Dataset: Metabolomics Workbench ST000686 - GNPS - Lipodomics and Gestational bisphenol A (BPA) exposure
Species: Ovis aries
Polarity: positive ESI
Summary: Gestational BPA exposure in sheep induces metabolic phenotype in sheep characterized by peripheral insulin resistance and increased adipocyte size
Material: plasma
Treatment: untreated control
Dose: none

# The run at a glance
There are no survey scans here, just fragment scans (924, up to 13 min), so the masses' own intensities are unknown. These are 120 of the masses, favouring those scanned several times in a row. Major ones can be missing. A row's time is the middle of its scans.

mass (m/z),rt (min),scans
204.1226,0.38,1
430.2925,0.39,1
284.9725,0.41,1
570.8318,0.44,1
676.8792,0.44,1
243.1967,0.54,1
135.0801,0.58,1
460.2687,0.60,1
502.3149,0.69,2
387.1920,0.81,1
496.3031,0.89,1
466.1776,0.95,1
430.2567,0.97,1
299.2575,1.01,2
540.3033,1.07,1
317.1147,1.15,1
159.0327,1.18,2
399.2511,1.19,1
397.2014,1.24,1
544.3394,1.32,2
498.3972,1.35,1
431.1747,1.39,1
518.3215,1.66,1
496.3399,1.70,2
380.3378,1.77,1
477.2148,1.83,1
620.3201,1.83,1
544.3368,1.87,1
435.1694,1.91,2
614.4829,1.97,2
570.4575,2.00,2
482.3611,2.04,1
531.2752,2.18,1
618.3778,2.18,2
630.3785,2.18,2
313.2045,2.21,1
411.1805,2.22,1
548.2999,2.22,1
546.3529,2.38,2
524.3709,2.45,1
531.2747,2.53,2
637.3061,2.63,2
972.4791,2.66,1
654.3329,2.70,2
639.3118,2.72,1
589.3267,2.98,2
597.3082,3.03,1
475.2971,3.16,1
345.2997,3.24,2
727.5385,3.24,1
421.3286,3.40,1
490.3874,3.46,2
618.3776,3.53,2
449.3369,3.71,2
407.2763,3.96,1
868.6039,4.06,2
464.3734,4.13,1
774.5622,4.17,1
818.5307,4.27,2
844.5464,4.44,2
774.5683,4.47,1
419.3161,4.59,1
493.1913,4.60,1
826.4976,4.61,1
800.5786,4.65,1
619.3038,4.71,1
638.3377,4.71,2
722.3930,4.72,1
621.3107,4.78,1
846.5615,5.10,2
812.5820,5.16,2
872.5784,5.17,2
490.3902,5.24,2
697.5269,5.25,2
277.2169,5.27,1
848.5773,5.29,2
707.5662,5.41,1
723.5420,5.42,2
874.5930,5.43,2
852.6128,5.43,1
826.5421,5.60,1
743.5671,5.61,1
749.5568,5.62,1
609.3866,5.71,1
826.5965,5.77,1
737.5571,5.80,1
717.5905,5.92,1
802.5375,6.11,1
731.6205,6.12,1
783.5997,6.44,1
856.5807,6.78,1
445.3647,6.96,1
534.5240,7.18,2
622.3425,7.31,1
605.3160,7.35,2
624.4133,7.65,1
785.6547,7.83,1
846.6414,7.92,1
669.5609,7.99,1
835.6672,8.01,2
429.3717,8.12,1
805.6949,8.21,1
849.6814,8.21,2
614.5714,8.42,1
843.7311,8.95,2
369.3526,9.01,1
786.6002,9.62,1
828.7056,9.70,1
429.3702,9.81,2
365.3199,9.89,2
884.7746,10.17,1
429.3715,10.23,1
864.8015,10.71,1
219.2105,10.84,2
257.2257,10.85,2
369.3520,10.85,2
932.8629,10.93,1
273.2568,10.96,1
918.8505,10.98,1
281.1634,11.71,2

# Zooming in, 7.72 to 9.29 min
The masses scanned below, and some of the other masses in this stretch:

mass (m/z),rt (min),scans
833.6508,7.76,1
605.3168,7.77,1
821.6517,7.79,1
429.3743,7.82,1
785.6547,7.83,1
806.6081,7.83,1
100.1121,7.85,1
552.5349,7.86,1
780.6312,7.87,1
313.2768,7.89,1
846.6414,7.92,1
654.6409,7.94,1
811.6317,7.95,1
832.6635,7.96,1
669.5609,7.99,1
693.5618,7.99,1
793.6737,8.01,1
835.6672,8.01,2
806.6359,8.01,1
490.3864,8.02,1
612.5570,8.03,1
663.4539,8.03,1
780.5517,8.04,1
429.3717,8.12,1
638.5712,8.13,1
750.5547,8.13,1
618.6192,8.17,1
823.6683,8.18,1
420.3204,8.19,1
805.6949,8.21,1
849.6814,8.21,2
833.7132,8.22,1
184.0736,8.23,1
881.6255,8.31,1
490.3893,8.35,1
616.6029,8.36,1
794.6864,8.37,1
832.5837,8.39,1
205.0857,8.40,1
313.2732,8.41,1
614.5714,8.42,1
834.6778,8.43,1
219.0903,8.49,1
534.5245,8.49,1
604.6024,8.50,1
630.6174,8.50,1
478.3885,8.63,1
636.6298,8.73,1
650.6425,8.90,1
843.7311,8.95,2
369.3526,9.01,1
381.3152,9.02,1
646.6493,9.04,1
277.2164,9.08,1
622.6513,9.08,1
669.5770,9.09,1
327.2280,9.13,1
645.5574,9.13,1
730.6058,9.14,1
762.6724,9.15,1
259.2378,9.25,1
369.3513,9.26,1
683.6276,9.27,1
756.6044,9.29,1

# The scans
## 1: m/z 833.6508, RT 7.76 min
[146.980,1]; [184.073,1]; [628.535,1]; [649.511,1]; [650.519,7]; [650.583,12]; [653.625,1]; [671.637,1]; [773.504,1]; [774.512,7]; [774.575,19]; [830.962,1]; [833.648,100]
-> Lipid SM 42:3;O2 (C47H91N2O6P, [M+Na]+); chains and positions are not fixed.
Peak assignments: 653.625 C45H81O2+; 774.575 C44H82NNaO6P+ (loss of C3H9N); 833.648 C47H91N2NaO6P+ precursor

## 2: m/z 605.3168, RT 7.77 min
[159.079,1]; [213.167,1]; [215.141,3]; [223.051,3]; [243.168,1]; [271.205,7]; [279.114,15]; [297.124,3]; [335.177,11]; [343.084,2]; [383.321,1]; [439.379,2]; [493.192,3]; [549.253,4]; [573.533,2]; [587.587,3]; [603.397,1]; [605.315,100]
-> Level 3: C33H50O6P2 | [M+H]+ | Bis (2,4-di-tert-butylphenyl) pentaerythritol diphosphite or isomer | C1OP(Oc2ccc(C(C)(C)C)cc2C(C)(C)C)OCC12COP(Oc1ccc(C(C)(C)C)cc1C(C)(C)C)OC2.
Peak assignments: 159.079 C11H11O+; 215.141 C15H19O+; 271.205 C19H27O+; 335.177 C19H28O3P+; 605.315 C33H51O6P2+ precursor

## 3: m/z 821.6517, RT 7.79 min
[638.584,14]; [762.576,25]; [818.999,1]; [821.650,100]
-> Likely formula C46H91N2O6P ([M+Na]+, ion C46H91N2NaO6P+). Class: Sphingolipids.
Peak assignments: 762.576 C43H82NNaO6P+ (loss of C3H9N); 821.650 C46H91N2NaO6P+ precursor

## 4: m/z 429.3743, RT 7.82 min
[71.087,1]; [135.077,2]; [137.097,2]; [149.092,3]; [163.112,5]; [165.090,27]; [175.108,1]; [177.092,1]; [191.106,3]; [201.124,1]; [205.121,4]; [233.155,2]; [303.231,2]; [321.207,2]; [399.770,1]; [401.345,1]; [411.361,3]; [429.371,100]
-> Composition C29H49O2+; not identified further. Class: Prenol lipids.
Peak assignments: 71.087 C5H11+; 137.097 C9H13O+; 163.112 C11H15O+; 165.090 C10H13O2+; 191.106 C12H15O2+; 205.121 C13H17O2+; 233.155 C15H21O2+; 303.231 C20H31O2+; 411.361 C29H47O+ (loss of H2O); 429.371 C29H49O2+ precursor
Ranked candidates for C29H48O2 [M+H]+: Cc1c(C)c2c(c(C)c1O)CCC(C)(C=CCC(C)CCCC(C)CCCC(C)C)O2 (0.26); none of these (0.74)

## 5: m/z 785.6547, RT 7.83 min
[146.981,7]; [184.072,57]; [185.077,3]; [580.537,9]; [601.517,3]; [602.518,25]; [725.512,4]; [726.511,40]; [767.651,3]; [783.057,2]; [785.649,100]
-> Lipid SM 40:2;O2 (C45H89N2O6P, [M+H]+); chains and positions are not fixed.

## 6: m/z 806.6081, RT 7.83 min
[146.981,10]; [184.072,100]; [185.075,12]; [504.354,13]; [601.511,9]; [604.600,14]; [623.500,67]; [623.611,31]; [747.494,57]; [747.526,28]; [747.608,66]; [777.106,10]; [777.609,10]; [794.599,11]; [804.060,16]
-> Ion formula probably C47H85NO7P+.
Peak assignments: 184.072 C5H15NO4P+; 604.600 C40H78NO2+; 623.611 C44H79O+; 747.526 C44H76O7P+ (loss of C3H9N)

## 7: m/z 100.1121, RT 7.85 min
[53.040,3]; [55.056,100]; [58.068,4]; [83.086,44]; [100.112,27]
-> Composition C6H14N+; not identified further. Some main peaks are unassigned, so the spectrum may be mixed.

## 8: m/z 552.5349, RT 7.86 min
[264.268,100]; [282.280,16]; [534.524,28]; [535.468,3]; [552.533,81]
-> Cer 18:1;O2/17:0, C35H69NO3, [M+H]+; ceramide by its class-specific fragments.
Peak assignments: 264.268 C18H34N+; 282.280 C18H36NO+; 534.524 C35H68NO2+ (loss of H2O); 552.533 C35H70NO3+ precursor

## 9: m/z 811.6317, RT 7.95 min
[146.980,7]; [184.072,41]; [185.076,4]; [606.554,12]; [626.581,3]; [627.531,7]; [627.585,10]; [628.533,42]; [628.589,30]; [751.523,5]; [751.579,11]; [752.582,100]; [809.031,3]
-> A weak lead: PC O-38:5, C46H84NO7P, [M+NH4]+.
Peak assignments: 184.072 C5H15NO4P+; 606.554 C35H77NO4P+; 751.579 C43H80N2O6P+ (loss of C3H8O); 752.582 C43H81N2O6P+•

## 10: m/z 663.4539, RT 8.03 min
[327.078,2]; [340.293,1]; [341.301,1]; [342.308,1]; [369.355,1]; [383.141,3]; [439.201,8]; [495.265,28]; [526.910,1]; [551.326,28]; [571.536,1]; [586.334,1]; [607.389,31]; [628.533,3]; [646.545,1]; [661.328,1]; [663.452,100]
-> Neutral formula C42H63O4P ([M+H]+); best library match Tris(2,4-di-tert-butylphenyl)phosphate, SMILES c1c(C(C)(C)C)ccc(OP(=O)(Oc2ccc(C(C)(C)C)cc2C(C)(C)C)Oc2ccc(C(C)(C)C)cc2C(C)(C)C)c1C(C)(C)C. Class: Organic acids and derivatives > Organic phosphoric acids and derivatives.
Peak assignments: 383.141 C22H24O4P+; 439.201 C26H32O4P+; 495.265 C30H40O4P+; 551.326 C34H48O4P+; 607.389 C38H56O4P+ (loss of C4H8); 663.452 C42H64O4P+ precursor

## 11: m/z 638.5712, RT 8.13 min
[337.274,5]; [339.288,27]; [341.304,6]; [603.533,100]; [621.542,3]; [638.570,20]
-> diacylglycerol; DG 18:1_18:1; C39H72O5; [M+NH4]+.
Peak assignments: 337.274 C21H37O3+; 339.288 C21H39O3+; 341.304 C21H41O3+; 603.533 C39H71O4+ (loss of H2O + NH3); 638.570 C39H76NO5+ precursor

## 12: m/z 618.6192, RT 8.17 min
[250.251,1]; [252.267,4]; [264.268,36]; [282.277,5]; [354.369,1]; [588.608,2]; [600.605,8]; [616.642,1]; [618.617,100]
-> The fragments point to ceramide: Cer 18:1;O2/23:0, C41H81NO3, [M+H-H2O]+. Double-bond positions are not determined.
Peak assignments: 252.267 C17H34N+; 264.268 C18H34N+; 282.277 C18H36NO+; 588.608 C40H78NO+ (loss of CH2O); 600.605 C41H78NO+ (loss of H2O); 618.617 C41H80NO2+ precursor

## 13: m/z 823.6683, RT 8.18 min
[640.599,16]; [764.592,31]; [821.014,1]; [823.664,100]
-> Lipid SM 41:1;O2 (C46H93N2O6P, [M+Na]+); chains and positions are not fixed.
Peak assignments: 764.592 C43H84NNaO6P+ (loss of C3H9N); 823.664 C46H93N2NaO6P+ precursor

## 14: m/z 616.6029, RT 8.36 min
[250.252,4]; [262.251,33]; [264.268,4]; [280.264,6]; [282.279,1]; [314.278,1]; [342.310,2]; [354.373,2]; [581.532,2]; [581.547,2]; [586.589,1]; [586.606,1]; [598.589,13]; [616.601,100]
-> Composition C41H78NO2+; not identified further.
Peak assignments: 250.252 C17H32N+; 262.251 C18H32N+; 264.268 C18H34N+; 280.264 C18H34NO+; 354.373 C23H48NO+; 598.589 C41H76NO+ (loss of H2O); 616.601 C41H78NO2+ precursor

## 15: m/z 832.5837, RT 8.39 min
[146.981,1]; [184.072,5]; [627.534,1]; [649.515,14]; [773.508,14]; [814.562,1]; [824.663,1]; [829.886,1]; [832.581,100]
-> Likely formula C46H84NO8P ([M+Na]+, ion C46H84NNaO8P+). Class: Glycerophospholipids.
Peak assignments: 146.981 C2H5NaO4P+; 773.508 C43H75NaO8P+ (loss of C3H9N); 832.581 C46H84NNaO8P+ precursor

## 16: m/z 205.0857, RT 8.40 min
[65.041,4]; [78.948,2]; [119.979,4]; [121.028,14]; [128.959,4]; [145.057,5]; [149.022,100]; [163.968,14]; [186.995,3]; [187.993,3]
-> Likely Monobutyl phthalate, CCCCOC(=O)c1ccccc1C(=O)O or a close isomer (C12H14O4, [M+H-H2O]+). Class: Benzene and substituted derivatives.
Peak assignments: 121.028 C7H5O2+ (loss of C5H8O); 149.022 C8H5O3+ (loss of C4H8)
Ranked candidates for C12H14O4 [M+H-H2O]+: Monobutyl phthalate, CCCCOC(=O)c1ccccc1C(=O)O (0.39); none of these (0.61)

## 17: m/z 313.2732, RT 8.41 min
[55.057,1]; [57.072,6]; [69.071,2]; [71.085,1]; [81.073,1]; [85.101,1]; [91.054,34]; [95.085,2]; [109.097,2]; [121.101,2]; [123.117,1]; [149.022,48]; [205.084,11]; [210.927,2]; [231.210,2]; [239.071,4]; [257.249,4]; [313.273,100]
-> Composition C19H37O3+; not identified further. May be an in-source fragment.

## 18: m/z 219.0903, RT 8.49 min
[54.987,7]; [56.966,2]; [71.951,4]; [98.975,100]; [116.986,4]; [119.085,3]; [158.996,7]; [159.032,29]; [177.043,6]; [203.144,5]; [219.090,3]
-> Likely metal adduct ion.

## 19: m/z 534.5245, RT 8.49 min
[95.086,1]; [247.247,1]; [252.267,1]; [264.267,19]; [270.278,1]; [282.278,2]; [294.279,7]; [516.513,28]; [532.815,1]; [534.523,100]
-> Lipid: Cer 18:1;O2/17:0 (C35H69NO3, [M+H-H2O]+). Double-bond positions are not determined.
Peak assignments: 252.267 C17H34N+; 264.267 C18H34N+; 282.278 C18H36NO+; 294.279 C19H36NO+; 516.513 C35H66NO+ (loss of H2O); 534.523 C35H68NO2+ precursor

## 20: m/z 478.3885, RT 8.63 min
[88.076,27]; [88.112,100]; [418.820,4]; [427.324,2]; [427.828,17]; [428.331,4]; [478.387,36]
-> Ion formula probably C29H52NO4+.
Peak assignments: 88.076 C4H10NO+; 88.112 C5H14N+; 478.387 C29H52NO4+ precursor

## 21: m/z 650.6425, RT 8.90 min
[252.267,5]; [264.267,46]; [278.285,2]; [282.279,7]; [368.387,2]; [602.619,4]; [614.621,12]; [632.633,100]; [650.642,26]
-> Level 3: Cer 18:1;O2/24:0 | C42H83NO3 | [M+H]+.
Peak assignments: 252.267 C17H34N+; 264.267 C18H34N+; 282.279 C18H36NO+; 614.621 C42H80NO+ (loss of 2 H2O); 632.633 C42H82NO2+ (loss of H2O); 650.642 C42H84NO3+ precursor

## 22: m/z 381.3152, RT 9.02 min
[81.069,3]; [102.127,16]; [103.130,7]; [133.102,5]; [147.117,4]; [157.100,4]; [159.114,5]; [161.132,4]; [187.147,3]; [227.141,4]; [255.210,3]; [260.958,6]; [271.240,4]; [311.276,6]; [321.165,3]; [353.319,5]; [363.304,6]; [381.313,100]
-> Ion formula probably C27H41O+.

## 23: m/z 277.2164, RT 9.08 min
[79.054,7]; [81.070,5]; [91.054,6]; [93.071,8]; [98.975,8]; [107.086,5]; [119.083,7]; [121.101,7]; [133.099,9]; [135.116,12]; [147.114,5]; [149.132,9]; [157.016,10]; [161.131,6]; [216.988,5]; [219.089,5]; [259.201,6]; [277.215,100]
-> Composition C18H29O2+; not identified further.

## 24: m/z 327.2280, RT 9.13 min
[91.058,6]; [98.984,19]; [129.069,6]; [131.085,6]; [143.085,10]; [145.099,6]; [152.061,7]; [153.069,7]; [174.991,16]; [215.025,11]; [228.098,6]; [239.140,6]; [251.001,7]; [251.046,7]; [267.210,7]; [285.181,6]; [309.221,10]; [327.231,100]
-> Ion formula probably C20H32NaO2+.

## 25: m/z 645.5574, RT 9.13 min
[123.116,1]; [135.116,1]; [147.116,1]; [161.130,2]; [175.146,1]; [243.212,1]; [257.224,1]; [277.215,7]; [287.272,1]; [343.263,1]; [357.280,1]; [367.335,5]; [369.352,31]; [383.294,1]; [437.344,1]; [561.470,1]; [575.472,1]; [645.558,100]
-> A weak lead: CE 18:4, C45H72O2, [M+H]+.
Peak assignments: 135.116 C10H15+; 147.116 C11H15+; 243.212 C18H27+; 277.215 C18H29O2+; 367.335 C27H43+; 369.352 C27H45+; 645.558 C45H73O2+ precursor

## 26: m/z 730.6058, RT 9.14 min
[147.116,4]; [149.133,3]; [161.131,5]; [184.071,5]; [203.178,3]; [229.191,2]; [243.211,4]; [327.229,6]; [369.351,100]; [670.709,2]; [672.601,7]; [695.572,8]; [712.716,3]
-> Likely the lipid CE 22:6;O (C49H76O3, [M+NH4]+).
Peak assignments: 161.131 C12H17+; 369.351 C27H45+; 695.572 C49H75O2+ (loss of H2O + NH3)

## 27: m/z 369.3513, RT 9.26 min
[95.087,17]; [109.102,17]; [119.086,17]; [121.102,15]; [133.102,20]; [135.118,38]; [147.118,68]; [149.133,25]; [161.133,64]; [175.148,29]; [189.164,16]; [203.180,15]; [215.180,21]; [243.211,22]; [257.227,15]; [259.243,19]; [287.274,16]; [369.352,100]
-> Composition C27H45+; not identified further. Class: Steroids and steroid derivatives.
Peak assignments: 119.086 C9H11+; 121.102 C9H13+; 133.102 C10H13+; 135.118 C10H15+; 147.118 C11H15+; 149.133 C11H17+; 161.133 C12H17+; 175.148 C13H19+; 189.164 C14H21+; 203.180 C15H23+; 215.180 C16H23+; 243.211 C18H27+; 257.227 C19H29+; 259.243 C19H31+; 287.274 C21H35+ (loss of C6H10); 369.352 C27H45+ precursor

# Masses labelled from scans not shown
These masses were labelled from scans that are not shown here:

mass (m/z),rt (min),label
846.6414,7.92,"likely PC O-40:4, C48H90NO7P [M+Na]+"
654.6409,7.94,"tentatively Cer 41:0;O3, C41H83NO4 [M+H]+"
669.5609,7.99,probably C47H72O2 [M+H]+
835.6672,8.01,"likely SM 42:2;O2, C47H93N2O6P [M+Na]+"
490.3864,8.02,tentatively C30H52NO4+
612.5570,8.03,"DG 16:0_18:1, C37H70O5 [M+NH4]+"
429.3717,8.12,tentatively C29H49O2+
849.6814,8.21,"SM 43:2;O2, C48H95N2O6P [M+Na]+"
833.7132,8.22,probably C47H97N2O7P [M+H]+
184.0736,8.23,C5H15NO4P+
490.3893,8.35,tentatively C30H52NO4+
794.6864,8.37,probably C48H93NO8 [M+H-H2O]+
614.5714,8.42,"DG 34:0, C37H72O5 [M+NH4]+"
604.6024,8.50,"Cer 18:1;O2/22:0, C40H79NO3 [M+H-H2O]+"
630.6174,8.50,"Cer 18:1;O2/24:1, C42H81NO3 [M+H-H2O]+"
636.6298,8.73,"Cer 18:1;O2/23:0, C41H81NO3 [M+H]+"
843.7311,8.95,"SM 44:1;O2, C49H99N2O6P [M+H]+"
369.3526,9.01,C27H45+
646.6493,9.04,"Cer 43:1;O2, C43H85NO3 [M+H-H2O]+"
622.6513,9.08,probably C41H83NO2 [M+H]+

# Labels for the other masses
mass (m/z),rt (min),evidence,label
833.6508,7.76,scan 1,"SM 42:3;O2, C47H91N2O6P [M+Na]+"
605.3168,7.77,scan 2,"tentatively Bis (2,4-di-tert-butylphenyl) pentaerythritol diphosphite or an isomer, C33H50O6P2 [M+H]+, usually a lab contaminant"
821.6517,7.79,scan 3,probably C46H91N2O6P [M+Na]+
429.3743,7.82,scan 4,C29H49O2+
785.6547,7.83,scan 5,"likely SM 40:2;O2, C45H89N2O6P [M+H]+"
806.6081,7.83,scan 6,tentatively C47H85NO7P+
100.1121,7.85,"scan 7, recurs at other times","probably C6H14N+ (the spectrum may be mixed) (perhaps background, or a peak's tail)"
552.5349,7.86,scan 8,"Cer 18:1;O2/17:0, C35H69NO3 [M+H]+"
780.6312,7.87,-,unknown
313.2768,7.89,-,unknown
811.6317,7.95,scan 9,"tentatively PC O-38:5, C46H84NO7P [M+NH4]+"
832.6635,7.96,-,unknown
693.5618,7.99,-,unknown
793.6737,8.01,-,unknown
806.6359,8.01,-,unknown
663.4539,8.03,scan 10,"putatively Tris(2,4-di-tert-butylphenyl)phosphate, C42H63O4P [M+H]+, usually a lab contaminant"
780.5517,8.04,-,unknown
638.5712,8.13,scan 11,"DG 18:1_18:1, C39H72O5 [M+NH4]+"
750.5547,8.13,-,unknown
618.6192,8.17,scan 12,"Cer 18:1;O2/23:0, C41H81NO3 [M+H-H2O]+"
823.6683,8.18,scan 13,"SM 41:1;O2, C46H93N2O6P [M+Na]+"
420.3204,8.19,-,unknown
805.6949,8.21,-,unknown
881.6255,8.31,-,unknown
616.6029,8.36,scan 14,C41H78NO2+
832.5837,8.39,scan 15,probably C46H84NO8P [M+Na]+
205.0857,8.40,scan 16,"likely Monobutyl phthalate or an isomer, C12H14O4 [M+H-H2O]+, usually a lab contaminant"
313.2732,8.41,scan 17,probably C19H37O3+
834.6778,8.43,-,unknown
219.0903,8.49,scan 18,probably a metal adduct ion
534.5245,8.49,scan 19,"Cer 18:1;O2/17:0, C35H69NO3 [M+H-H2O]+"
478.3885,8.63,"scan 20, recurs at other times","tentatively C29H52NO4+ (perhaps background, or a peak's tail)"
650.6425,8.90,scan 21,"Cer 18:1;O2/24:0, C42H83NO3 [M+H]+"
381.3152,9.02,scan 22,tentatively C27H41O+
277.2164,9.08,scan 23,probably C18H29O2+
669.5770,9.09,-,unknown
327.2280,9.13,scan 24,tentatively C20H32NaO2+
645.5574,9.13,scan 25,"tentatively CE 18:4, C45H72O2 [M+H]+"
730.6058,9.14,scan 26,"likely CE 22:6;O, C49H76O3 [M+NH4]+"
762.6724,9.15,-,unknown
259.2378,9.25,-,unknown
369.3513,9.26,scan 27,C27H45+
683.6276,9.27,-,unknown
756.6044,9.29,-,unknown